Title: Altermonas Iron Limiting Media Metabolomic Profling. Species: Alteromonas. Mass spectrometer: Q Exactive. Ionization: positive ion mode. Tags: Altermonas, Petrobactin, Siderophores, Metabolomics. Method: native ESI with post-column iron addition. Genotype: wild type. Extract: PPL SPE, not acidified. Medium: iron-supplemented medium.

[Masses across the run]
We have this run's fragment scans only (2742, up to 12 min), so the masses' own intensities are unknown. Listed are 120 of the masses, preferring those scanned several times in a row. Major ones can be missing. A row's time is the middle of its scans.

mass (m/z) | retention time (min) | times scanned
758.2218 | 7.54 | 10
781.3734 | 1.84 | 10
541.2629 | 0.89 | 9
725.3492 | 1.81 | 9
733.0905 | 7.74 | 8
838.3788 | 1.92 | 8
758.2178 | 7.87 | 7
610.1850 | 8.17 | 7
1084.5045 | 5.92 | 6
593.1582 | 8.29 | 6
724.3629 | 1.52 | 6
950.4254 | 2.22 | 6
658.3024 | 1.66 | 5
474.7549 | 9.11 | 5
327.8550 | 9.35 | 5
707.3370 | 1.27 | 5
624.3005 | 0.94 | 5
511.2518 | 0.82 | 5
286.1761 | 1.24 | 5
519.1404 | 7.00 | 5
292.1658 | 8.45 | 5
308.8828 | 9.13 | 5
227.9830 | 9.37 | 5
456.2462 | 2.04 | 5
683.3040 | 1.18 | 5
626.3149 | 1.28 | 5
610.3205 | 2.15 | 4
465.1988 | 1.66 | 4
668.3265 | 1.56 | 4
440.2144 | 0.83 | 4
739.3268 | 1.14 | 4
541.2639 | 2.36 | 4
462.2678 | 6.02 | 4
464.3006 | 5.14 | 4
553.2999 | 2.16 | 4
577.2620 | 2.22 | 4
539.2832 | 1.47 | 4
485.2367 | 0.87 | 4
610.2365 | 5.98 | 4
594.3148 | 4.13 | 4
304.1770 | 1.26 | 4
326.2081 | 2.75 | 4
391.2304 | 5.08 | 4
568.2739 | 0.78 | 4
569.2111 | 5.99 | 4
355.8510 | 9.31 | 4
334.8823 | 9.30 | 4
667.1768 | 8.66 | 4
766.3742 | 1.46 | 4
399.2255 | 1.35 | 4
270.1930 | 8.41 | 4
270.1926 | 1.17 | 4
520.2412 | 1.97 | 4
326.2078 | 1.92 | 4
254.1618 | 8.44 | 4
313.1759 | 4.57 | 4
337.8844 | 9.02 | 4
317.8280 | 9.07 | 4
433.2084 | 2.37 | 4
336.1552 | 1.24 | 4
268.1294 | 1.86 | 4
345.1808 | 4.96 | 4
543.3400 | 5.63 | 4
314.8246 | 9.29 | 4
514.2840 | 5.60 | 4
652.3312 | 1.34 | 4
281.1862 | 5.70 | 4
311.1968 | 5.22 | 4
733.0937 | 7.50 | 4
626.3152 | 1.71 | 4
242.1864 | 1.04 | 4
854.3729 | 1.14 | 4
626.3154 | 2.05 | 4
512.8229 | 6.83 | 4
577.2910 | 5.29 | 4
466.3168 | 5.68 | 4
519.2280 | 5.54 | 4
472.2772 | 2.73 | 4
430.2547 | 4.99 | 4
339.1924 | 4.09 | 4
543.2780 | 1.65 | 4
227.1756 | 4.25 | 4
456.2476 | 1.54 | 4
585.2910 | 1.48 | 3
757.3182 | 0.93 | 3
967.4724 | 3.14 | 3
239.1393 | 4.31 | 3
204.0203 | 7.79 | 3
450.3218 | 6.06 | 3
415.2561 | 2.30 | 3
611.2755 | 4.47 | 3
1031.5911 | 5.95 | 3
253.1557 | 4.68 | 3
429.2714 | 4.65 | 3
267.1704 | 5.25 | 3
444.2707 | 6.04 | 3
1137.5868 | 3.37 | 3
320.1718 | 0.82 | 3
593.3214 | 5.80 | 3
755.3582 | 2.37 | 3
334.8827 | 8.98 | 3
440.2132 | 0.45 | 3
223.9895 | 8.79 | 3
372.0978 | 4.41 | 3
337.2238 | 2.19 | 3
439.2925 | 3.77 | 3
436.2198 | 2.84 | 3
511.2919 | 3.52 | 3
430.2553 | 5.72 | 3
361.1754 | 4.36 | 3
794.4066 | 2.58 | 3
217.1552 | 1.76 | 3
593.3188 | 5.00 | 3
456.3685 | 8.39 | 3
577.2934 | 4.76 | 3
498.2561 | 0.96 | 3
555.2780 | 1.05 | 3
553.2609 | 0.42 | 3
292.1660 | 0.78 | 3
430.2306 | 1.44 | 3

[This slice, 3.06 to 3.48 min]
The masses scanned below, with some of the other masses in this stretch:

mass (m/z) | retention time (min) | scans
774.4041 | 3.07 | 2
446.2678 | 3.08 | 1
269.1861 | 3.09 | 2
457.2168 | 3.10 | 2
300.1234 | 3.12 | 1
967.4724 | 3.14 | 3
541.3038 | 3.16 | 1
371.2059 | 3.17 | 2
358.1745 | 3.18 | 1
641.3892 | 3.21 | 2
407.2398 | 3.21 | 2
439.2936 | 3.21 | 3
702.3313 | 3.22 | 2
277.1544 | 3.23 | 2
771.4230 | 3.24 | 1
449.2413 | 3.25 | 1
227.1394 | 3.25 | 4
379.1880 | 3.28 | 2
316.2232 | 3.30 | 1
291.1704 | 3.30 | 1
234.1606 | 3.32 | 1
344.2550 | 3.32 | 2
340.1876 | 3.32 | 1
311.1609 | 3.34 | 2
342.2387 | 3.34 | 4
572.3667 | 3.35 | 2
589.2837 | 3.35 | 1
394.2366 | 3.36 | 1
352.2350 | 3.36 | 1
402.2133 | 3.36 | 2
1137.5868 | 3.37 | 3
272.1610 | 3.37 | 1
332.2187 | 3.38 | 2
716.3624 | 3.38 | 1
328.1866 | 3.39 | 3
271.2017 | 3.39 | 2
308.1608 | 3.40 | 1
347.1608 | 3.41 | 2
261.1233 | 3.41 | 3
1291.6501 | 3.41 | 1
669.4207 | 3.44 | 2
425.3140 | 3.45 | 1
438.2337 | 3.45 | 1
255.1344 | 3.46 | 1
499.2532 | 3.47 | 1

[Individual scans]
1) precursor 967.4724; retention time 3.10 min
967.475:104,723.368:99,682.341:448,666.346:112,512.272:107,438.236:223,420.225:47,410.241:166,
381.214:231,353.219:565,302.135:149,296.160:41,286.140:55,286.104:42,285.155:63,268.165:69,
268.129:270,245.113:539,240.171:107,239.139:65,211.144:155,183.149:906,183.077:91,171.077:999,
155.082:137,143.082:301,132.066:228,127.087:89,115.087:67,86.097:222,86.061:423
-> By mass alone: 171.077 C7H11N2O3+, 155.082 C7H11N2O2+, 143.082 C6H11N2O2+, 132.066 C5H10NO3+, 127.087 C6H11N2O+, 115.087 C5H11N2O+, 86.097 C5H12N+, 86.061 C4H8NO+. Commonly read as 86.097 (leucine or isoleucine immonium), though other structures fit. Formula: undetermined. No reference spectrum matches.

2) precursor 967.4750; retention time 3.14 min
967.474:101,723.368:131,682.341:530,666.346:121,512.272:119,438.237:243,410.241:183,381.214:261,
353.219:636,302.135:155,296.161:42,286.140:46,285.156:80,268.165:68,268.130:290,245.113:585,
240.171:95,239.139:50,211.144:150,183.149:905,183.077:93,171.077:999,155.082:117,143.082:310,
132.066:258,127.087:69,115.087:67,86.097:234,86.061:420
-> By mass alone: 171.077 C7H11N2O3+, 155.082 C7H11N2O2+, 143.082 C6H11N2O2+, 132.066 C5H10NO3+, 127.087 C6H11N2O+, 115.087 C5H11N2O+, 86.097 C5H12N+, 86.061 C4H8NO+. Commonly read as 86.097 (leucine or isoleucine immonium), though other structures fit. Formula: undetermined. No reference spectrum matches.

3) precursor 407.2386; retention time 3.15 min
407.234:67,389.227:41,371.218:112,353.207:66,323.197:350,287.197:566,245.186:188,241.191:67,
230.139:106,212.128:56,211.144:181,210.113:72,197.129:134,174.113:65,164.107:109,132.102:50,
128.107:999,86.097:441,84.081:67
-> Likely formula C18H34N2O8 ([M+H]+, ion C18H35N2O8+).
Assigned peaks: m/z 389.227 C18H33N2O7+ (H2O lost); m/z 371.218 C18H31N2O6+ (2 H2O lost); m/z 353.207 C18H29N2O5+ (3 H2O lost); m/z 323.197 C17H27N2O4+; m/z 287.197 C14H27N2O4+; m/z 245.186 C12H25N2O3+; m/z 241.191 C13H25N2O2+; m/z 230.139 C11H20NO4+; m/z 212.128 C11H18NO3+; m/z 211.144 C11H19N2O2+; m/z 210.113 C11H16NO3+; m/z 197.129 C10H17N2O2+; m/z 174.113 C8H16NO3+; m/z 164.107 C10H14NO+; m/z 132.102 C6H14NO2+; m/z 128.107 C7H14NO+; m/z 86.097 C5H12N+; m/z 84.081 C5H10N+

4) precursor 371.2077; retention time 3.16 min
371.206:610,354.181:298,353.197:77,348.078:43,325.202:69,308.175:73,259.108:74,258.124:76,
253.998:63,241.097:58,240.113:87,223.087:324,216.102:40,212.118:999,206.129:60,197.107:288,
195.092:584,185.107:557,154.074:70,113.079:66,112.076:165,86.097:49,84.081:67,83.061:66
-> Likely formula C20H26N4O3 ([M+H]+, ion C20H27N4O3+). Class: Carboxylic acids and derivatives. This scan alone may not settle the call.
Assigned peaks: m/z 371.206 C20H27N4O3+ (precursor); m/z 354.181 C20H24N3O3+ (NH3 lost); m/z 353.197 C20H25N4O2+ (H2O lost); m/z 325.202 C19H25N4O+ (CH2O2 lost); m/z 308.175 C19H22N3O+ (CH5NO2 lost); m/z 259.108 C14H15N2O3+; m/z 258.124 C14H16N3O2+; m/z 241.097 C14H13N2O2+; m/z 240.113 C14H14N3O+; m/z 223.087 C14H11N2O+; m/z 216.102 C13H14NO2+; m/z 212.118 C13H14N3+; m/z 206.129 C11H16N3O+; m/z 197.107 C13H13N2+; m/z 195.092 C13H11N2+; m/z 185.107 C12H13N2+; m/z 112.076 C6H10NO+; m/z 86.097 C5H12N+; m/z 84.081 C5H10N+; m/z 83.061 C4H7N2+

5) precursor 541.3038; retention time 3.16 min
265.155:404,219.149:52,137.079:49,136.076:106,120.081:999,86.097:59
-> By mass alone: 136.076 C8H10NO+, 120.081 C8H10N+, 86.097 C5H12N+. Commonly read as 120.081 (phenylalanine immonium), though other structures fit. Formula: undetermined. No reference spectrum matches.

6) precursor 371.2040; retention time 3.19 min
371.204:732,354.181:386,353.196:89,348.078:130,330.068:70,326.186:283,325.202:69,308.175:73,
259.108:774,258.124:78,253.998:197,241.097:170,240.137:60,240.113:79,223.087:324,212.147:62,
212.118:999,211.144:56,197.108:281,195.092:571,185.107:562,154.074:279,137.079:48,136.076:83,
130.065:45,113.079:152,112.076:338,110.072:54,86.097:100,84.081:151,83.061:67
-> Tentative formulas, best first: C15H27N6O5+ 0.82. Top candidate: [M+H]+ of C15H26N6O5. Assuming C15H27N6O5+: assigned product ions: 258.124 C14H16N3O2+, 240.113 C14H14N3O+, 212.118 C13H14N3+, 211.144 C11H19N2O2+, 197.108 C13H13N2+, 195.092 C13H11N2+, 185.107 C12H13N2+, 136.076 C8H10NO+, 130.065 C9H8N+, 112.076 C6H10NO+, 110.072 C5H8N3+, 86.097 C5H12N+, 84.081 C5H10N+, 83.061 C4H7N2+. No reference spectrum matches.

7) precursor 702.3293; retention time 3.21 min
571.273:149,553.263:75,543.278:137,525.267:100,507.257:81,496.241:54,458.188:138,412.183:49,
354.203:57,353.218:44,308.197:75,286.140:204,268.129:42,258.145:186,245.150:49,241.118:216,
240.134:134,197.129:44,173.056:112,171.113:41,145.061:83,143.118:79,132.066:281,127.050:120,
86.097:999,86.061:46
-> Likely formula C29H47N7O13 ([M+H]+, ion C29H48N7O13+). Class: Carboxylic acids and derivatives.
Assigned peaks: m/z 571.273 C24H39N6O10+; m/z 308.197 C16H26N3O3+; m/z 286.140 C12H20N3O5+; m/z 268.129 C12H18N3O4+; m/z 258.145 C11H20N3O4+; m/z 245.150 C11H21N2O4+; m/z 241.118 C11H17N2O4+; m/z 240.134 C11H18N3O3+; m/z 197.129 C10H17N2O2+; m/z 173.056 C6H9N2O4+; m/z 171.113 C8H15N2O2+; m/z 145.061 C5H9N2O3+; m/z 143.118 C7H15N2O+; m/z 132.066 C5H10NO3+; m/z 127.050 C5H7N2O2+; m/z 86.097 C5H12N+; m/z 86.061 C4H8NO+

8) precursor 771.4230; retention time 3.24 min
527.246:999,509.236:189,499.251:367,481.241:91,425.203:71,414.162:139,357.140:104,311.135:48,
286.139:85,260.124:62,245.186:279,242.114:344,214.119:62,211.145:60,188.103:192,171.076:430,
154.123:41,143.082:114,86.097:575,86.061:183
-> By mass alone: 171.076 C7H11N2O3+, 143.082 C6H11N2O2+, 86.097 C5H12N+, 86.061 C4H8NO+. Commonly read as 86.097 (leucine or isoleucine immonium), though other structures fit. Formula: undetermined. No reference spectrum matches.

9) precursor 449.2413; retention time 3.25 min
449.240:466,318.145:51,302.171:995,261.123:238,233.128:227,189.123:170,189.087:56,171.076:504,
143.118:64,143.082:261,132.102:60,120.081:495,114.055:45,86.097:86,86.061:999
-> Likely formula C22H32N4O6 ([M+H]+, ion C22H33N4O6+). Class: Carboxylic acids and derivatives.
Assigned peaks: m/z 449.240 C22H33N4O6+ (precursor); m/z 318.145 C16H20N3O4+; m/z 302.171 C13H24N3O5+; m/z 261.123 C14H17N2O3+; m/z 233.128 C13H17N2O2+; m/z 189.123 C8H17N2O3+; m/z 189.087 C7H13N2O4+; m/z 171.076 C7H11N2O3+; m/z 143.118 C7H15N2O+; m/z 143.082 C6H11N2O2+; m/z 132.102 C6H14NO2+; m/z 120.081 C8H10N+; m/z 114.055 C5H8NO2+; m/z 86.097 C5H12N+; m/z 86.061 C4H8NO+

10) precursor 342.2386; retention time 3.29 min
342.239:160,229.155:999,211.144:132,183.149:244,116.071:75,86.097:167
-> [M+H]+ of C17H31N3O4. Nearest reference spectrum diprotin A, CCC(C)C(N)C(=O)N1CCCC1C(=O)NC(C(=O)O)C(C)CC; the fit is partial, so an isomer is as likely. Belongs to Organic acids and derivatives > Carboxylic acids and derivatives.
Assigned peaks: m/z 342.239 C17H32N3O4+ (precursor); m/z 229.155 C11H21N2O3+; m/z 211.144 C11H19N2O2+; m/z 183.149 C10H19N2O+; m/z 86.097 C5H12N+

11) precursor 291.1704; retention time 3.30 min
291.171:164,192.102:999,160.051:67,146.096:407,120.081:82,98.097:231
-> Likely formula C16H22N2O3 ([M+H]+, ion C16H23N2O3+).
Assigned peaks: m/z 291.171 C16H23N2O3+ (precursor); m/z 192.102 C11H14NO2+ (C5H9NO lost); m/z 146.096 C10H12N+; m/z 120.081 C8H10N+; m/z 98.097 C6H12N+

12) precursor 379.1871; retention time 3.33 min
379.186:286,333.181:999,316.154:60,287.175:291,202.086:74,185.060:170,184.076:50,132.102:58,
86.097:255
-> Likely formula C19H26N2O6 ([M+H]+, ion C19H27N2O6+).
Assigned peaks: m/z 379.186 C19H27N2O6+ (precursor); m/z 333.181 C18H25N2O4+ (CH2O2 lost); m/z 316.154 C18H22NO4+ (CH5NO2 lost); m/z 287.175 C17H23N2O2+ (C2H4O4 lost); m/z 202.086 C12H12NO2+; m/z 185.060 C12H9O2+; m/z 184.076 C12H10NO+; m/z 132.102 C6H14NO2+; m/z 86.097 C5H12N+

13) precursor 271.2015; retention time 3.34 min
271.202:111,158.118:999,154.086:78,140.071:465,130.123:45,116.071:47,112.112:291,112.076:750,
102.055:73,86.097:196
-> Likely formula C14H26N2O3 ([M+H]+, ion C14H27N2O3+). Class: Carboxylic acids and derivatives.
Assigned peaks: m/z 271.202 C14H27N2O3+ (precursor); m/z 158.118 C8H16NO2+; m/z 154.086 C8H12NO2+; m/z 140.071 C7H10NO2+; m/z 130.123 C7H16NO+; m/z 116.071 C5H10NO2+; m/z 112.112 C7H14N+; m/z 112.076 C6H10NO+; m/z 102.055 C4H8NO2+; m/z 86.097 C5H12N+
Possible structures for C14H26N2O3 [M+H]+ (probability): CC(C)CC(NC(C)C(=O)NC1CCCC1)C(=O)O, p=0.43; CC(C)CC(NC(C)C(=O)N1CCCCC1)C(=O)O, p=0.07; none of these, p=0.50

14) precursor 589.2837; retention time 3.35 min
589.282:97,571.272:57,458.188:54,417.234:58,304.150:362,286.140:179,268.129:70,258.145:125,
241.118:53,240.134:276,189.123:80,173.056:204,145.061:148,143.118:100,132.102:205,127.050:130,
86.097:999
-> Likely formula C24H40N6O11 ([M+H]+, ion C24H41N6O11+).
Assigned peaks: m/z 589.282 C24H41N6O11+ (precursor); m/z 571.272 C24H39N6O10+ (H2O lost); m/z 458.188 C18H28N5O9+; m/z 304.150 C12H22N3O6+; m/z 286.140 C12H20N3O5+; m/z 268.129 C12H18N3O4+; m/z 258.145 C11H20N3O4+; m/z 241.118 C11H17N2O4+; m/z 240.134 C11H18N3O3+; m/z 189.123 C8H17N2O3+; m/z 173.056 C6H9N2O4+; m/z 145.061 C5H9N2O3+; m/z 143.118 C7H15N2O+; m/z 132.102 C6H14NO2+; m/z 127.050 C5H7N2O2+; m/z 86.097 C5H12N+

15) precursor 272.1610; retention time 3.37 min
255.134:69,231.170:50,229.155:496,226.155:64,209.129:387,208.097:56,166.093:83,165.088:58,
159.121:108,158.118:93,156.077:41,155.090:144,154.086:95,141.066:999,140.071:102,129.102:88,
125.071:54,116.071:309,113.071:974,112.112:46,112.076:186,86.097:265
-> Likely formula C12H21N3O4 ([M+H]+, ion C12H22N3O4+). Class: Carboxylic acids and derivatives.
Assigned peaks: m/z 255.134 C12H19N2O4+ (NH3 lost); m/z 229.155 C11H21N2O3+ (HNCO lost); m/z 226.155 C11H20N3O2+ (CH2O2 lost); m/z 209.129 C11H17N2O2+ (CH5NO2 lost); m/z 208.097 C11H14NO3+; m/z 158.118 C8H16NO2+; m/z 156.077 C6H10N3O2+; m/z 154.086 C8H12NO2+; m/z 141.066 C6H9N2O2+; m/z 140.071 C7H10NO2+; m/z 129.102 C6H13N2O+; m/z 125.071 C6H9N2O+; m/z 116.071 C5H10NO2+; m/z 113.071 C5H9N2O+; m/z 112.112 C7H14N+; m/z 112.076 C6H10NO+; m/z 86.097 C5H12N+

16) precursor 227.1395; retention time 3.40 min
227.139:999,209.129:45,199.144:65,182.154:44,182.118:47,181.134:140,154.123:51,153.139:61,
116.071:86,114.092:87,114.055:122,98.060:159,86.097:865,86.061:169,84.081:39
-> Likely formula C11H18N2O3 ([M+H]+, ion C11H19N2O3+). Class: Carboxylic acids and derivatives.
Assigned peaks: m/z 227.139 C11H19N2O3+ (precursor); m/z 209.129 C11H17N2O2+ (H2O lost); m/z 199.144 C10H19N2O2+ (CO lost); m/z 182.118 C10H16NO2+ (CH3NO lost); m/z 181.134 C10H17N2O+ (CH2O2 lost); m/z 154.123 C9H16NO+ (C2H3NO2 lost); m/z 153.139 C9H17N2+ (C2H2O3 lost); m/z 116.071 C5H10NO2+; m/z 114.092 C6H12NO+; m/z 114.055 C5H8NO2+; m/z 98.060 C5H8NO+; m/z 86.097 C5H12N+; m/z 86.061 C4H8NO+; m/z 84.081 C5H10N+
Possible structures for C11H18N2O3 [M+H]+ (probability): cyclo(L-Leu-L-4-Hyp), CC(C)CC1NC(=O)C2CC(O)CN2C1=O, p=0.15; CC(C)CC1NC(=O)C2C(O)CCN2C1=O, p=0.11; CCC(C)C1NC(=O)C2CC(O)CN2C1=O, p=0.06; CCC(C)C1NC(=O)C2C(O)CCN2C1=O, p=0.04; CC(C)CC1N=C(O)C2CCC(O)N2C1=O, p=0.03; none of these, p=0.61

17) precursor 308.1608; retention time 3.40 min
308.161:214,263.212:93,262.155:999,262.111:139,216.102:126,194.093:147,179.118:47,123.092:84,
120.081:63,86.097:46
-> Likely formula C15H21N3O4 ([M+H]+, ion C15H22N3O4+).
Assigned peaks: m/z 308.161 C15H22N3O4+ (precursor); m/z 262.155 C14H20N3O2+ (CH2O2 lost); m/z 216.102 C13H14NO2+ (C2H8N2O2 lost); m/z 194.093 C9H12N3O2+; m/z 179.118 C10H15N2O+; m/z 123.092 C7H11N2+; m/z 120.081 C8H10N+; m/z 86.097 C5H12N+

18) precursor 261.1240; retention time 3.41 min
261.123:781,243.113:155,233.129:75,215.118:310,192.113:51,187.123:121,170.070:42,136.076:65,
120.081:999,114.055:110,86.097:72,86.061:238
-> Ion formula C14H17N2O3+; adduct and structure open. Class: Carboxylic acids and derivatives.
Assigned peaks: m/z 261.123 C14H17N2O3+ (precursor); m/z 243.113 C14H15N2O2+ (H2O lost); m/z 233.129 C13H17N2O2+ (CO lost); m/z 215.118 C13H15N2O+ (CH2O2 lost); m/z 187.123 C12H15N2+ (C2H2O3 lost); m/z 136.076 C8H10NO+; m/z 120.081 C8H10N+; m/z 114.055 C5H8NO2+; m/z 86.097 C5H12N+; m/z 86.061 C4H8NO+

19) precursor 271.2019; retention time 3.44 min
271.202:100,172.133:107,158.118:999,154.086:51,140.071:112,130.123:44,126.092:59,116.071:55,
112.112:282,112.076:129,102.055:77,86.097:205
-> Likely formula C14H26N2O3 ([M+H]+, ion C14H27N2O3+). Class: Carboxylic acids and derivatives.
Assigned peaks: m/z 271.202 C14H27N2O3+ (precursor); m/z 172.133 C9H18NO2+ (C5H9NO lost); m/z 158.118 C8H16NO2+; m/z 154.086 C8H12NO2+; m/z 140.071 C7H10NO2+; m/z 130.123 C7H16NO+; m/z 126.092 C7H12NO+; m/z 116.071 C5H10NO2+; m/z 112.112 C7H14N+; m/z 112.076 C6H10NO+; m/z 102.055 C4H8NO2+; m/z 86.097 C5H12N+
Possible structures for C14H26N2O3 [M+H]+ (probability): CC(C)CC(NC(C)C(=O)NC1CCCC1)C(=O)O, p=0.45; CC(C)CC(NC(C)C(=O)N1CCCCC1)C(=O)O, p=0.19; none of these, p=0.36

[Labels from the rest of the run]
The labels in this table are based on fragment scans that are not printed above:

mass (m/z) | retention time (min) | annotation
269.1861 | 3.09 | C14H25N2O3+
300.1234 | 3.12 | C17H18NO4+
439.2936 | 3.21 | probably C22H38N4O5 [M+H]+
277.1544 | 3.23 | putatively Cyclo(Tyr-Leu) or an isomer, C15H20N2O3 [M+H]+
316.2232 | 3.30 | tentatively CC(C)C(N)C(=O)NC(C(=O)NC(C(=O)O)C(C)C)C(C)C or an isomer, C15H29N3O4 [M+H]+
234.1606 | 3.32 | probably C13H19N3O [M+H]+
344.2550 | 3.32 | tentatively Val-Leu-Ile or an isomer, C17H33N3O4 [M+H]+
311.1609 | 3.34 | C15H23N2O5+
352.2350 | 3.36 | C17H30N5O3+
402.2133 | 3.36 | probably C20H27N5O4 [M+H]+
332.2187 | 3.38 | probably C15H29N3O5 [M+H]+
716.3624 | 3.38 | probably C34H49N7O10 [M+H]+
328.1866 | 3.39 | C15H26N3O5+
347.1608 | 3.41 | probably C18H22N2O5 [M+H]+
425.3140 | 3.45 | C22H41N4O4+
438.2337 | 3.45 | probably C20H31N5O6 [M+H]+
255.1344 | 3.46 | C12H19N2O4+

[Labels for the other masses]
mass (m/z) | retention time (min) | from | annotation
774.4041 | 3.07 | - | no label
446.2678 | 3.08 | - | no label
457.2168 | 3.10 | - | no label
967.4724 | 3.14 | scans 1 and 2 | no label
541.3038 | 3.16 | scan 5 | no label
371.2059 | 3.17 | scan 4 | probably C20H26N4O3 [M+H]+
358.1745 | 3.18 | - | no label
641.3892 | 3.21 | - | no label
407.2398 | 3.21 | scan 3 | probably C18H34N2O8 [M+H]+
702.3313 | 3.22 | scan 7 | probably C29H47N7O13 [M+H]+
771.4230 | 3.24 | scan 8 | no label
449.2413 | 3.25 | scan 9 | probably C22H32N4O6 [M+H]+
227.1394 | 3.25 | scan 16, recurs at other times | probably C11H18N2O3 [M+H]+ (perhaps background, or a peak's tail)
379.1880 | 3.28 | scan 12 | probably C19H26N2O6 [M+H]+
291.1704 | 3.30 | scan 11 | probably C16H22N2O3 [M+H]+
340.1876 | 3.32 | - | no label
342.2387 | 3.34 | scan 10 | tentatively diprotin A or an isomer, C17H31N3O4 [M+H]+
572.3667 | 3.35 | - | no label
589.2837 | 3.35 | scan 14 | probably C24H40N6O11 [M+H]+
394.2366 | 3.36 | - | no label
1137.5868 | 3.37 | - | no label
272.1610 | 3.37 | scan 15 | probably C12H21N3O4 [M+H]+
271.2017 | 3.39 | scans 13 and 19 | probably C14H26N2O3 [M+H]+
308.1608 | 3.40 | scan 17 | probably C15H21N3O4 [M+H]+
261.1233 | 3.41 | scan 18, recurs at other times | C14H17N2O3+ (perhaps background, or a peak's tail)
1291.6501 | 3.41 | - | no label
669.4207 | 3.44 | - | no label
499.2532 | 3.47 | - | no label